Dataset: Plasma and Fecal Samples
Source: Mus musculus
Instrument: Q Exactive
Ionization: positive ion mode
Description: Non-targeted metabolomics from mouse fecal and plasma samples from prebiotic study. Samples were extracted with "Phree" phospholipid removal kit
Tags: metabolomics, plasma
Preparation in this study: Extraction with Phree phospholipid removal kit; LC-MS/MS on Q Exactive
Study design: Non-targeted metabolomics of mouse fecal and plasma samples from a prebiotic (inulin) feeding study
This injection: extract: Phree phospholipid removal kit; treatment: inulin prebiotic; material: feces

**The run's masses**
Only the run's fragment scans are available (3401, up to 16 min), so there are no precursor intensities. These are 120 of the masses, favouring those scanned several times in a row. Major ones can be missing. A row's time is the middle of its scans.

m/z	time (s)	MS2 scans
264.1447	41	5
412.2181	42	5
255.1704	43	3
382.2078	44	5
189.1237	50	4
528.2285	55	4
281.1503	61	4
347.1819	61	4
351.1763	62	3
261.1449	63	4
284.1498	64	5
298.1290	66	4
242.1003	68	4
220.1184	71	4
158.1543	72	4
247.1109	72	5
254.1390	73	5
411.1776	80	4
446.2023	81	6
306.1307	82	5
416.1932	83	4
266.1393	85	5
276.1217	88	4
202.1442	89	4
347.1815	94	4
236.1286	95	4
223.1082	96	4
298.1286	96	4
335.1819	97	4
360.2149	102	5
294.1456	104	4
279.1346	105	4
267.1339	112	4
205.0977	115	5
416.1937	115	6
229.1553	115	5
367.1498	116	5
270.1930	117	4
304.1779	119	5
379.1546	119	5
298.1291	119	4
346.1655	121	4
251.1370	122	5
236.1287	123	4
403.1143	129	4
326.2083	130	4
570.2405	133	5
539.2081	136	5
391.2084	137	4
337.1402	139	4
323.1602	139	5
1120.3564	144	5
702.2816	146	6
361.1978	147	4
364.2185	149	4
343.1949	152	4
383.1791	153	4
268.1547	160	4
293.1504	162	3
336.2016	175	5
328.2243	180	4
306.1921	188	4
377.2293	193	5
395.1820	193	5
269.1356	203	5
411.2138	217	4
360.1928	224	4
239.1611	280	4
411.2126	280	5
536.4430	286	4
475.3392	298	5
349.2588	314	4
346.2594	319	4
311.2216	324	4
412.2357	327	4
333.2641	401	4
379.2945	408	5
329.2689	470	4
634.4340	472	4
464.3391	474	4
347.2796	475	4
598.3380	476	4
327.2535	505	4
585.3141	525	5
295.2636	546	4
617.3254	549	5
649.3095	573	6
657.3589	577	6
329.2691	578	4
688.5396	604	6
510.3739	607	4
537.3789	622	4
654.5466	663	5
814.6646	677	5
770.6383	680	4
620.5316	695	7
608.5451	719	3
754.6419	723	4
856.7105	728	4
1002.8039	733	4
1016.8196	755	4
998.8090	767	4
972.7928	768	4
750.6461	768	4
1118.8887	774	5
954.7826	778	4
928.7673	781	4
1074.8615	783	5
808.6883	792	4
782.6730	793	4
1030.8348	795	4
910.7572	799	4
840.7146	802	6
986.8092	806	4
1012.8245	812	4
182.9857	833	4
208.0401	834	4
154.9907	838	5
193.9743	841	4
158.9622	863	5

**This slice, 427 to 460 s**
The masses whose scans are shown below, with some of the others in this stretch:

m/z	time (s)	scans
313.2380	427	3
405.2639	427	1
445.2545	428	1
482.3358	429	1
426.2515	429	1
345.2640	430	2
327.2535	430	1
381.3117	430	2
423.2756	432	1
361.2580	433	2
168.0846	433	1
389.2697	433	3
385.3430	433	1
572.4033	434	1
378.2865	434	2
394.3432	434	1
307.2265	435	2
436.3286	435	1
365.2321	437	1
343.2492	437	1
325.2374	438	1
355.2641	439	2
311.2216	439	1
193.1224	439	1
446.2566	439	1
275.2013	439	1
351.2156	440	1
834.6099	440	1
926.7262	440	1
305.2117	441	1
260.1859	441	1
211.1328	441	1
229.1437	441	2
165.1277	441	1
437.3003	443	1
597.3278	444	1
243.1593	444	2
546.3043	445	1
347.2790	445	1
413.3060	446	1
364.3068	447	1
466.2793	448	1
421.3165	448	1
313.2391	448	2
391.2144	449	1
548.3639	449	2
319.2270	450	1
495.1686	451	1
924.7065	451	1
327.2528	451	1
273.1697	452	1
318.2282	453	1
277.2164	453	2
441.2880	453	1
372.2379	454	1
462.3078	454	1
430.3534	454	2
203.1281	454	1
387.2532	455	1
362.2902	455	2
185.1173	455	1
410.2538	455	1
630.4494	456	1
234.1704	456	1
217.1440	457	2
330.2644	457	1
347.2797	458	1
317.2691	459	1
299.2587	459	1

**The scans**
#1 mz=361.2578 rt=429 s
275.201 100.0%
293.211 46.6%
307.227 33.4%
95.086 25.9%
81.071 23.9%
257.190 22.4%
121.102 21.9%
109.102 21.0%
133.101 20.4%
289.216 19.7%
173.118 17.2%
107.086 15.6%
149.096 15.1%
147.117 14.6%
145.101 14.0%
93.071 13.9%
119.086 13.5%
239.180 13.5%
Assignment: Ion C19H37O6+, likely [M+H]+ of C19H36O6; structure open.
Annotated peaks:
81.071 C6H9+
93.071 C7H9+
95.086 C7H11+
107.086 C8H11+
109.102 C8H13+
119.086 C9H11+
121.102 C9H13+
133.101 C10H13+
145.101 C11H13+
147.117 C11H15+
149.096 C10H13O+
173.118 C9H17O3+
257.190 C18H25O+
275.201 C18H27O2+
289.216 C19H29O2+
293.211 C18H29O3+
307.227 C19H31O3+ (3 H2O lost)

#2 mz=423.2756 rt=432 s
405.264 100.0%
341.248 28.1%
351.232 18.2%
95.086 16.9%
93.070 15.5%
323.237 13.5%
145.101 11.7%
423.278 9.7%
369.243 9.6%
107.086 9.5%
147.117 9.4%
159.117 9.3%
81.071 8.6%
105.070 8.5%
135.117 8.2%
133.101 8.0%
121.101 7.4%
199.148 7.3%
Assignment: Ion C24H39O6+, likely [M+H]+ of C24H38O6; structure open.
Annotated peaks:
81.071 C6H9+
93.070 C7H9+
95.086 C7H11+
105.070 C8H9+
107.086 C8H11+
121.101 C9H13+
133.101 C10H13+
135.117 C10H15+
145.101 C11H13+
147.117 C11H15+
159.117 C12H15+
199.148 C15H19+
323.237 C23H31O+
341.248 C23H33O2+
351.232 C24H31O2+
369.243 C24H33O3+ (3 H2O lost)
405.264 C24H37O5+ (H2O lost)
423.278 C24H39O6+ precursor

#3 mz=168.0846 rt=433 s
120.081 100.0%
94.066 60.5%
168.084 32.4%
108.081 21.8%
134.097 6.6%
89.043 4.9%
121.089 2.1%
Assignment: Best ion formula, uncertain: C9H14NS+.
Candidates, with the chance of each:
14% 3-(3-methylsulfanylpropyl)pyridine, CSCCCc1cccnc1 as [M+H]+
6% [1-(3-methylsulfanylpropyl)pyrrol-2-yl]methanol, CSCCCn1cccc1CO as [M+H-H2O]+
80% other
Annotated peaks:
89.043 C4H9S+ (C5H5N lost)
94.066 C6H8N+ (C3H6S lost)
108.081 C7H10N+ (C2H4S lost)
120.081 C8H10N+ (CH4S lost)
134.097 C9H12N+ (H2S lost)
168.084 C9H14NS+ precursor

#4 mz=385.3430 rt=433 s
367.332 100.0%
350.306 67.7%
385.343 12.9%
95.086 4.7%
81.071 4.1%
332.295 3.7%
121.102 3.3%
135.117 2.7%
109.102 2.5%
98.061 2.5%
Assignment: Ion C22H45N2O3+, likely [M+H]+ of C22H44N2O3; structure open.
Annotated peaks:
81.071 C6H9+
95.086 C7H11+
350.306 C22H40NO2+ (H2O + NH3 lost)
367.332 C22H43N2O2+ (H2O lost)
385.343 C22H45N2O3+ precursor

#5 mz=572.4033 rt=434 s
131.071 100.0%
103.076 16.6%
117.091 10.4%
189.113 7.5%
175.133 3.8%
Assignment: Ion C27H58NO11+, likely [M+NH4]+ of C27H54O11; structure open. Class: Organooxygen compounds.
Candidates for C27H54O11 [M+NH4]+, with the chance of each:
21% CC(O)COC(C)COC(C)COC(C)COC(C)COC(C)COC(C)COC(C)COC(C)C(=O)O (in silico)
6% CC(O)COC(C)COC(C)COC(C)C(=O)OC(C)COC(C)COC(C)COC(C)COC(C)CO
4% CC(O)COC(C)COC(C)COC(C)COC(C)COC(C)COC(C)COC(C)COCCC(=O)O
69% other
Annotated peaks:
103.076 C5H11O2+
117.091 C6H13O2+
131.071 C6H11O3+
189.113 C9H17O4+

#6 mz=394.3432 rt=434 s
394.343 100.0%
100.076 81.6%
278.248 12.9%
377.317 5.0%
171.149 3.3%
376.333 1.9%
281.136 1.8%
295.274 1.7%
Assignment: Ion C23H44N3O2+, likely [M+H]+ of C23H43N3O2; structure open.
Candidates for C23H43N3O2 [M+H]+, with the chance of each:
15% CCCCCC=CCC=CCCCC(=O)NCCCCNCCCNC(C)=O (in silico)
85% other
Annotated peaks:
100.076 C5H10NO+
171.149 C9H19N2O+
278.248 C18H32NO+
377.317 C23H41N2O2+ (NH3 lost)
394.343 C23H44N3O2+ precursor

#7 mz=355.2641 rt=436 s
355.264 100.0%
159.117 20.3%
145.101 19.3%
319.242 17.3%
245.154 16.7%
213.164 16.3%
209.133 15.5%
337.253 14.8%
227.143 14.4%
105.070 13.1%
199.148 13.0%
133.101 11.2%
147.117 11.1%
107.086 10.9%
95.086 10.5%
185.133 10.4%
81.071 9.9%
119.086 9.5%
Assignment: The ion is C24H35O2+. May be an in-source fragment.
Annotated peaks:
81.071 C6H9+
95.086 C7H11+
105.070 C8H9+
107.086 C8H11+
119.086 C9H11+
133.101 C10H13+
145.101 C11H13+
147.117 C11H15+
159.117 C12H15+
185.133 C14H17+
199.148 C15H19+
209.133 C16H17+
213.164 C16H21+
227.143 C16H19O+
245.154 C16H21O2+
319.242 C24H31+ (2 H2O lost)
337.253 C24H33O+ (H2O lost)
355.264 C24H35O2+ precursor

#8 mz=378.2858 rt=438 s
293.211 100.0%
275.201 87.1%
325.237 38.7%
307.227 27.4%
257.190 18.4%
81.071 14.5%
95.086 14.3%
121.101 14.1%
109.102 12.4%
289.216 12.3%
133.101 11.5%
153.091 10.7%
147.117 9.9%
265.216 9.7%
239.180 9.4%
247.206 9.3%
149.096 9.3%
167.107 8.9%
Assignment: Ion C19H40NO6+, likely [M+NH4]+ of C19H36O6; structure open.
Annotated peaks:
81.071 C6H9+
95.086 C7H11+
109.102 C8H13+
121.101 C9H13+
133.101 C10H13+
147.117 C11H15+
149.096 C10H13O+
153.091 C9H13O2+
167.107 C10H15O2+
247.206 C17H27O+
265.216 C17H29O2+
275.201 C18H27O2+
289.216 C19H29O2+
293.211 C18H29O3+
307.227 C19H31O3+
325.237 C19H33O4+ (2 H2O + NH3 lost)

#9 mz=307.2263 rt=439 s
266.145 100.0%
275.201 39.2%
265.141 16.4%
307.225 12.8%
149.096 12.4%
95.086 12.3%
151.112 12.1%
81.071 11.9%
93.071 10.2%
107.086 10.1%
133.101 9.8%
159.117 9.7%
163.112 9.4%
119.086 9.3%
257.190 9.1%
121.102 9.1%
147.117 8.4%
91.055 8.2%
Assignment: Best ion formula, uncertain: C19H31O3+.

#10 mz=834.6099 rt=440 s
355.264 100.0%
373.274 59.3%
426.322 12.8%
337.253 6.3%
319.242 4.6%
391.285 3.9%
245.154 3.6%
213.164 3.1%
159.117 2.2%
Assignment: The ion is C48H84NO10+.
Annotated peaks:
319.242 C24H31+
337.253 C24H33O+
355.264 C24H35O2+
373.274 C24H37O3+
426.322 C24H44NO5+

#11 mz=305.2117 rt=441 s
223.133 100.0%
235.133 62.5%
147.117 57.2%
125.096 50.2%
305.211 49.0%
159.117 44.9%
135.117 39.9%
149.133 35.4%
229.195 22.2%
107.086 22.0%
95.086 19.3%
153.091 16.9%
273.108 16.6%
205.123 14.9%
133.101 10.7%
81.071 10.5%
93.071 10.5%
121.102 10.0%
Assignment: The ion is C19H29O3+.
Annotated peaks:
81.071 C6H9+
93.071 C7H9+
95.086 C7H11+
107.086 C8H11+
121.102 C9H13+
125.096 C8H13O+
133.101 C10H13+
135.117 C10H15+
147.117 C11H15+
149.133 C11H17+
153.091 C9H13O2+
159.117 C12H15+
205.123 C13H17O2+
223.133 C13H19O3+ (C6H10 lost)
229.195 C17H25+ (C2H4O3 lost)
235.133 C14H19O3+ (C5H10 lost)
305.211 C19H29O3+ precursor

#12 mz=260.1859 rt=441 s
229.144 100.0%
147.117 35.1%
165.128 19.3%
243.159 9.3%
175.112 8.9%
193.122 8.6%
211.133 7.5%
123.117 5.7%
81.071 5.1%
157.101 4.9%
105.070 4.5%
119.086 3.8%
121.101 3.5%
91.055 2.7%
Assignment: The ion is C13H26NO4+.
Annotated peaks:
81.071 C6H9+
105.070 C8H9+
123.117 C9H15+
147.117 C11H15+
157.101 C12H13+
165.128 C11H17O+
175.112 C12H15O+
193.122 C12H17O2+
211.133 C12H19O3+
229.144 C12H21O4+ (CH5N lost)
243.159 C13H23O4+ (NH3 lost)

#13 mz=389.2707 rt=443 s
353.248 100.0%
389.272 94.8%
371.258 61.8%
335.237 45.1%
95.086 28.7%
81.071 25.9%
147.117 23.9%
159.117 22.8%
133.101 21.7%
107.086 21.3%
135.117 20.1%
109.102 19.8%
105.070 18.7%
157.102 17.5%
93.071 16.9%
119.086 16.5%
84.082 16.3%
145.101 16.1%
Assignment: Fragments with one fitting formula: 159.117 C12H15+, 157.102 C12H13+, 147.117 C11H15+, 145.101 C11H13+, 135.117 C10H15+, 133.101 C10H13+, 119.086 C9H11+, 109.102 C8H13+, 107.086 C8H11+, 105.070 C8H9+, 95.086 C7H11+, 93.071 C7H9+, 84.082 C5H10N+, 81.071 C6H9+.

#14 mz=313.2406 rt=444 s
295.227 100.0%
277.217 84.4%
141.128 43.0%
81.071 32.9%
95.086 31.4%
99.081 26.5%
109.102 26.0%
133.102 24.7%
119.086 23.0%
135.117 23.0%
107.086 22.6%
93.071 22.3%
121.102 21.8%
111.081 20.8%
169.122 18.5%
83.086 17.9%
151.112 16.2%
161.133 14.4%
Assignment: Fragments with one fitting formula: 135.117 C10H15+, 121.102 C9H13+, 111.081 C7H11O+, 109.102 C8H13+, 107.086 C8H11+, 99.081 C6H11O+, 95.086 C7H11+, 93.071 C7H9+, 83.086 C6H11+, 81.071 C6H9+.

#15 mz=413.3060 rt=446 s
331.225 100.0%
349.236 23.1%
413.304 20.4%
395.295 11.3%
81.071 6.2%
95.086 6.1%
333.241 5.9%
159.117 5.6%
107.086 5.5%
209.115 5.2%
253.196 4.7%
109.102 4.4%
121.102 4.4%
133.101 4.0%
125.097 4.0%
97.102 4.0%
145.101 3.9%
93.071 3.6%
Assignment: The ion is C27H41O3+. A better scan would help confirm this.

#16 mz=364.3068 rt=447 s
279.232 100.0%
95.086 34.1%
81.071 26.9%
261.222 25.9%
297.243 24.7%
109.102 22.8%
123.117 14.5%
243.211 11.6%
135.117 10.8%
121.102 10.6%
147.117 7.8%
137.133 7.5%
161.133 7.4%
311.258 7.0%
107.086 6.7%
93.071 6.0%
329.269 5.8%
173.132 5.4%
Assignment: Ion C19H42NO5+, likely [M+NH4]+ of C19H38O5; structure open.
Annotated peaks:
81.071 C6H9+
93.071 C7H9+
95.086 C7H11+
107.086 C8H11+
109.102 C8H13+
121.102 C9H13+
123.117 C9H15+
135.117 C10H15+
137.133 C10H17+
147.117 C11H15+
161.133 C12H17+
173.132 C13H17+
261.222 C18H29O+
279.232 C18H31O2+
297.243 C18H33O3+
311.258 C19H35O3+ (2 H2O + NH3 lost)
329.269 C19H37O4+ (H2O + NH3 lost)

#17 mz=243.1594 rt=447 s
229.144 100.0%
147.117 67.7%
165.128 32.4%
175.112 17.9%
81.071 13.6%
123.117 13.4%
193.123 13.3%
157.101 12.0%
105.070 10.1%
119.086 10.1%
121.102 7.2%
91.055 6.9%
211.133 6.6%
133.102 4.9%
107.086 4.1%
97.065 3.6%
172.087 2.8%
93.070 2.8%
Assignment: Tentatively the lipid FA 12:2;O2 methyl ester (C13H22O4, [M+H]+).
Annotated peaks:
81.071 C6H9+
91.055 C7H7+
105.070 C8H9+
107.086 C8H11+
119.086 C9H11+
121.102 C9H13+
123.117 C9H15+
133.102 C10H13+
147.117 C11H15+
157.101 C12H13+
165.128 C11H17O+ (C2H6O3 lost)
175.112 C12H15O+
193.123 C12H17O2+
211.133 C12H19O3+ (CH4O lost)
229.144 C12H21O4+ (CH2 lost)

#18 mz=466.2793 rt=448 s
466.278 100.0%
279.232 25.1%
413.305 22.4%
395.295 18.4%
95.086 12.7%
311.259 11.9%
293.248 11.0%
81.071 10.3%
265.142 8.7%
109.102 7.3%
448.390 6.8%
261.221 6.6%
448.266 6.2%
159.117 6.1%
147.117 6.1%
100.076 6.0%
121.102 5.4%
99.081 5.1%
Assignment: Best ion formula, uncertain: C23H41NNaO7+. This ion alone may not settle the call.
Annotated peaks:
81.071 C6H9+
95.086 C7H11+
99.081 C6H11O+
100.076 C5H10NO+
109.102 C8H13+
121.102 C9H13+
147.117 C11H15+
159.117 C12H15+
261.221 C18H29O+
265.142 C13H22NaO4+
279.232 C18H31O2+
293.248 C19H33O2+
311.259 C19H35O3+
448.266 C23H39NNaO6+ (H2O lost)
466.278 C23H41NNaO7+ precursor

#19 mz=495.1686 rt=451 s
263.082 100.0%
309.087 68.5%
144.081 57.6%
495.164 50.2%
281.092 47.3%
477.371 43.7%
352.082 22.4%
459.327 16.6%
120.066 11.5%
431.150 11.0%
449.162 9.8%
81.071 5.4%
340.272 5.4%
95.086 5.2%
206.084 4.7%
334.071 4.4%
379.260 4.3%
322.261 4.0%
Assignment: Fragments with one fitting formula: 144.081 C10H10N+, 120.066 C4H10NO3+, 95.086 C7H11+, 81.071 C6H9+.

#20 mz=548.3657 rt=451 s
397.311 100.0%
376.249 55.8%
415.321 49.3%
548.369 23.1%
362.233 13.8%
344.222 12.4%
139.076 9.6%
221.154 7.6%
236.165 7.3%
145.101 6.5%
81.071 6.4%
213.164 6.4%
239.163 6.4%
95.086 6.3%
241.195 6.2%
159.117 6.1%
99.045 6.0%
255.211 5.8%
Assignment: Fragments with one fitting formula: 159.117 C12H15+, 145.101 C11H13+, 99.045 C5H7O2+, 95.086 C7H11+, 81.071 C6H9+.

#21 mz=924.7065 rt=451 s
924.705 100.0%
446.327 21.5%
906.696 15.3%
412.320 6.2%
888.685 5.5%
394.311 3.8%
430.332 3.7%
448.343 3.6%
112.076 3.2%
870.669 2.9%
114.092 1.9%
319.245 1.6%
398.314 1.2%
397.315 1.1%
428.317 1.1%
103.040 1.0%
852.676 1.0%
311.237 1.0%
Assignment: Neutral losses: H2O to 906.696, 2 H2O to 888.685. Fragments with one fitting formula: 114.092 C6H12NO+, 112.076 C6H10NO+.

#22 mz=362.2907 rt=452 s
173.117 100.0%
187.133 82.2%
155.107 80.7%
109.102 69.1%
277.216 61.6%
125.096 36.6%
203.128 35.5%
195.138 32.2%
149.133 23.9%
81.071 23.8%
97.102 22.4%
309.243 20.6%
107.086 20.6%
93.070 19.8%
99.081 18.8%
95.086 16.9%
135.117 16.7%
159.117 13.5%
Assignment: Ion C19H40NO5+, likely [M+NH4]+ of C19H36O5; structure open. Class: Fatty Acyls.
Annotated peaks:
81.071 C6H9+
93.070 C7H9+
95.086 C7H11+
97.102 C7H13+
99.081 C6H11O+
107.086 C8H11+
109.102 C8H13+
125.096 C8H13O+
135.117 C10H15+
149.133 C11H17+
155.107 C9H15O2+
159.117 C12H15+
173.117 C9H17O3+
187.133 C10H19O3+
195.138 C12H19O2+
203.128 C10H19O4+
277.216 C18H29O2+
309.243 C19H33O3+ (2 H2O + NH3 lost)

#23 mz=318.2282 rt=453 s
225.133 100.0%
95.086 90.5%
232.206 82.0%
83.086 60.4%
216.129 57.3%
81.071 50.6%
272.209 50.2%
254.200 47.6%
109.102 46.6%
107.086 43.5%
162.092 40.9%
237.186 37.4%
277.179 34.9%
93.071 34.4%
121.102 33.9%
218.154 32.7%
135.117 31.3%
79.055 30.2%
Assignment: Best ion formula, uncertain: C16H32NO5+. This spectrum alone may not be enough to confirm it.
Annotated peaks:
79.055 C6H7+
81.071 C6H9+
83.086 C6H11+
93.071 C7H9+
95.086 C7H11+
107.086 C8H11+
109.102 C8H13+
121.102 C9H13+
135.117 C10H15+
162.092 C10H12NO+
218.154 C14H20NO+
237.186 C15H25O2+

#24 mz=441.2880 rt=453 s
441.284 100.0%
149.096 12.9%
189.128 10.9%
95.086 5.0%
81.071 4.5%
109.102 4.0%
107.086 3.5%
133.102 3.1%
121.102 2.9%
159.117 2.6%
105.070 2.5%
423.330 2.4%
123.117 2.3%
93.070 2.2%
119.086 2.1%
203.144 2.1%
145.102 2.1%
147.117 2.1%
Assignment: Fragments with one fitting formula: 159.117 C12H15+, 149.096 C10H13O+, 147.117 C11H15+, 145.102 C11H13+, 133.102 C10H13+, 123.117 C9H15+, 121.102 C9H13+, 119.086 C9H11+, 109.102 C8H13+, 107.086 C8H11+, 105.070 C8H9+, 95.086 C7H11+, 93.070 C7H9+, 81.071 C6H9+.

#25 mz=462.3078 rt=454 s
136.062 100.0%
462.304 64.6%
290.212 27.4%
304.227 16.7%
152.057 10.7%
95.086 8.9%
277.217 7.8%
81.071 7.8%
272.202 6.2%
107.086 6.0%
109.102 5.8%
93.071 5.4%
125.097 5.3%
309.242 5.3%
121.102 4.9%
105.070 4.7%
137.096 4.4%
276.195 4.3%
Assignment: Fragments with one fitting formula: 136.062 C5H6N5+, 125.097 C8H13O+, 109.102 C8H13+, 107.086 C8H11+, 95.086 C7H11+, 93.071 C7H9+, 81.071 C6H9+. Tentative formulas, best first: C24H40N5O4+, score 0.15.

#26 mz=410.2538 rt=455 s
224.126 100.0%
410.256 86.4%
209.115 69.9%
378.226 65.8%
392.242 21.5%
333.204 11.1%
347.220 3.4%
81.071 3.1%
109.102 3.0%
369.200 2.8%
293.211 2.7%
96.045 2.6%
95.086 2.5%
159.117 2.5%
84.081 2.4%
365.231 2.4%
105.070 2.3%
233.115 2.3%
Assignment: Best ion formula, uncertain: C22H36NO6+. This spectrum alone may not be enough to confirm it.

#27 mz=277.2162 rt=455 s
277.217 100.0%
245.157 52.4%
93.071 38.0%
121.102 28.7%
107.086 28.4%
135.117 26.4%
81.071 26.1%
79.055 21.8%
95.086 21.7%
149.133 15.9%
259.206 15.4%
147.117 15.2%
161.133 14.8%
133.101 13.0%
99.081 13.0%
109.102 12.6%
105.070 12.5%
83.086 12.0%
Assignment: The ion is C18H29O2+.
Annotated peaks:
79.055 C6H7+
81.071 C6H9+
83.086 C6H11+
93.071 C7H9+
95.086 C7H11+
99.081 C6H11O+
105.070 C8H9+
107.086 C8H11+
109.102 C8H13+
121.102 C9H13+
133.101 C10H13+
135.117 C10H15+
147.117 C11H15+
149.133 C11H17+
161.133 C12H17+
259.206 C18H27O+ (H2O lost)
277.217 C18H29O2+ precursor

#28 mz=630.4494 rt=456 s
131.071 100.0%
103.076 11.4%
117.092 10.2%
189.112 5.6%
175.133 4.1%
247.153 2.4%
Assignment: Fragments with one fitting formula: 131.071 C6H11O3+, 117.092 C6H13O2+, 103.076 C5H11O2+. Tentative formulas, best first: C36H60N3O6+, score 0.18.

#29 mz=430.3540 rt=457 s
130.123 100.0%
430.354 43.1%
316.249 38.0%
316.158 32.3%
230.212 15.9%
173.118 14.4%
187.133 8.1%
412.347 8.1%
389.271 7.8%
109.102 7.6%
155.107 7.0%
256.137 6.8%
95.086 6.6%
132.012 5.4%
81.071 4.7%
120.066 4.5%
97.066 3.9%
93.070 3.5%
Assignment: Best ion formula, uncertain: C24H48NO5+.
Annotated peaks:
81.071 C6H9+
95.086 C7H11+
109.102 C8H13+
120.066 C4H10NO3+
130.123 C7H16NO+
155.107 C9H15O2+
173.118 C9H17O3+
187.133 C10H19O3+
230.212 C13H28NO2+
316.249 C17H34NO4+
430.354 C24H48NO5+ precursor

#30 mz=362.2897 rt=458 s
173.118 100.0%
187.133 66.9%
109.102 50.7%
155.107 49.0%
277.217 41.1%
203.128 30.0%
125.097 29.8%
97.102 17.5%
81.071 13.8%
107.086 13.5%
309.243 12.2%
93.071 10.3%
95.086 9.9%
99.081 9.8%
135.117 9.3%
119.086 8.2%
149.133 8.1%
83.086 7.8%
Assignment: Ion C19H40NO5+, likely [M+NH4]+ of C19H36O5; structure open.
Annotated peaks:
81.071 C6H9+
83.086 C6H11+
93.071 C7H9+
95.086 C7H11+
97.102 C7H13+
99.081 C6H11O+
107.086 C8H11+
109.102 C8H13+
119.086 C9H11+
125.097 C8H13O+
135.117 C10H15+
149.133 C11H17+
155.107 C9H15O2+
173.118 C9H17O3+
187.133 C10H19O3+
203.128 C10H19O4+
277.217 C18H29O2+
309.243 C19H33O3+ (2 H2O + NH3 lost)

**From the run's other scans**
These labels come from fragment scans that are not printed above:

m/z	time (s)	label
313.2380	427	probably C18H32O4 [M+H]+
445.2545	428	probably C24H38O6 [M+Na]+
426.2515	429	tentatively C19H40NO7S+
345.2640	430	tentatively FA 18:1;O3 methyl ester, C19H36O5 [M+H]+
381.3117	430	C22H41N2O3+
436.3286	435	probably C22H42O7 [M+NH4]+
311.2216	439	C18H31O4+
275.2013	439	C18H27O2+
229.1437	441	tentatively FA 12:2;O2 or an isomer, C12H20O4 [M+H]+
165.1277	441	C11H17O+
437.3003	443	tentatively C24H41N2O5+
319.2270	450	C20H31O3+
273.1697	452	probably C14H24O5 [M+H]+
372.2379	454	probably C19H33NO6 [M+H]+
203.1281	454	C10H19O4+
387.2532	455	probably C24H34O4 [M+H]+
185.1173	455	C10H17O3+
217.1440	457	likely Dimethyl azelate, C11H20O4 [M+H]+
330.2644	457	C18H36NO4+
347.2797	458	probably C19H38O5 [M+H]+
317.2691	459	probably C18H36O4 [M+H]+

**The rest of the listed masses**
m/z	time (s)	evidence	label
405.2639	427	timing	probably [M+H-H2O]+ of the molecule that gives 423.2756 (C24H38O6)
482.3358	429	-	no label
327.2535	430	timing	probably [M+H-H2O]+ of the molecule that gives 345.2640 (tentatively FA 18:1;O3 methyl ester)
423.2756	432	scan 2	probably C24H38O6 [M+H]+
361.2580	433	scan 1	probably C19H36O6 [M+H]+
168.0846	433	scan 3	tentatively C9H14NS+
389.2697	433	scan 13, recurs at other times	no label (perhaps background, or a peak's tail)
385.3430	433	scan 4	probably C22H44N2O3 [M+H]+
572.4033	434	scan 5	probably C27H54O11 [M+NH4]+
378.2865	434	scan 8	probably C19H36O6 [M+NH4]+
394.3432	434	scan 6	probably C23H43N3O2 [M+H]+
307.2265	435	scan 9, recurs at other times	tentatively C19H31O3+ (perhaps background, or a peak's tail)
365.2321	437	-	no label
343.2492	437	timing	probably [M+H-H2O]+ of the molecule that gives 378.2865 (C19H36O6)
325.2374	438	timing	probably [M+H-2H2O]+ of the molecule that gives 361.2580 (C19H36O6)
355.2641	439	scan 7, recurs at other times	C24H35O2+ (perhaps background, or a peak's tail)
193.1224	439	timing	probably [M+H-2H2O]+ of the molecule that gives 229.1437 (tentatively FA 12:2;O2 or an isomer)
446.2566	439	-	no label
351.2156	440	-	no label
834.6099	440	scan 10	C48H84NO10+
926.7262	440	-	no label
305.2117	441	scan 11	C19H29O3+
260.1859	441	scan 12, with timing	probably [M+NH4]+ of the molecule that gives 243.1593 (tentatively FA 12:2;O2 methyl ester)
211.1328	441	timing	probably [M+H-H2O]+ of the molecule that gives 229.1437 (tentatively FA 12:2;O2 or an isomer)
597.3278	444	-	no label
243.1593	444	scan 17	tentatively FA 12:2;O2 methyl ester, C13H22O4 [M+H]+
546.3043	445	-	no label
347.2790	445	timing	probably [M+H]+ of the molecule that gives 364.3068 (C19H38O5)
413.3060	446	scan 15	probably C27H41O3+
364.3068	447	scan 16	probably C19H38O5 [M+NH4]+
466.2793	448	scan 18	tentatively C23H41NNaO7+
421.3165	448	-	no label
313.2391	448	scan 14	no label
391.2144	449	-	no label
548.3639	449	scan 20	no label
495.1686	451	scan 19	no label
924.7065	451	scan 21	no label
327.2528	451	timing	probably [M+H-H2O]+ of the molecule that gives 362.2902 (C19H36O5)
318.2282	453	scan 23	tentatively C16H32NO5+
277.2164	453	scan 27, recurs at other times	C18H29O2+ (perhaps background, or a peak's tail)
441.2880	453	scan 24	no label
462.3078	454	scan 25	no label
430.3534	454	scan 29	tentatively C24H48NO5+
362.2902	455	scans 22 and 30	probably C19H36O5 [M+NH4]+
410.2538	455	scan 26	tentatively C22H36NO6+
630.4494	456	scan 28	no label
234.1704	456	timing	probably [M+NH4]+ of the molecule that gives 217.1440 (likely Dimethyl azelate)
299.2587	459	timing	probably [M+H-H2O]+ of the molecule that gives 317.2691 (C18H36O4)

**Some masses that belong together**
- At 430 s, 2 masses probably come from one molecule, tentatively FA 18:1;O3 methyl ester (C19H36O5): 345.2640 [M+H]+ and 327.2535 [M+H-H2O]+.
- At 432 s, 2 masses probably come from one molecule, C24H38O6: 423.2756 [M+H]+ and 405.2639 [M+H-H2O]+.
- At 433 s, 2 masses probably come from one molecule, C19H36O6: 361.2580 [M+H]+ and 325.2374 [M+H-2H2O]+.
- At 434 s, 2 masses probably come from one molecule, C19H36O6: 378.2865 [M+NH4]+ and 343.2492 [M+H-H2O]+.
- At 441 s, 3 masses probably come from one molecule, tentatively FA 12:2;O2 or an isomer (C12H20O4): 229.1437 [M+H]+, 211.1328 [M+H-H2O]+ and 193.1224 [M+H-2H2O]+.
- At 444 s, 2 masses probably come from one molecule, tentatively FA 12:2;O2 methyl ester (C13H22O4): 243.1593 [M+H]+ and 260.1859 [M+NH4]+.
- At 447 s, 2 masses probably come from one molecule, C19H38O5: 364.3068 [M+NH4]+ and 347.2790 [M+H]+.
- At 455 s, 2 masses probably come from one molecule, C19H36O5: 362.2902 [M+NH4]+ and 327.2528 [M+H-H2O]+.
- At 457 s, 2 masses probably come from one molecule, likely Dimethyl azelate (C11H20O4): 217.1440 [M+H]+ and 234.1704 [M+NH4]+.
- At 459 s, 2 masses probably come from one molecule, C18H36O4: 317.2691 [M+H]+ and 299.2587 [M+H-H2O]+.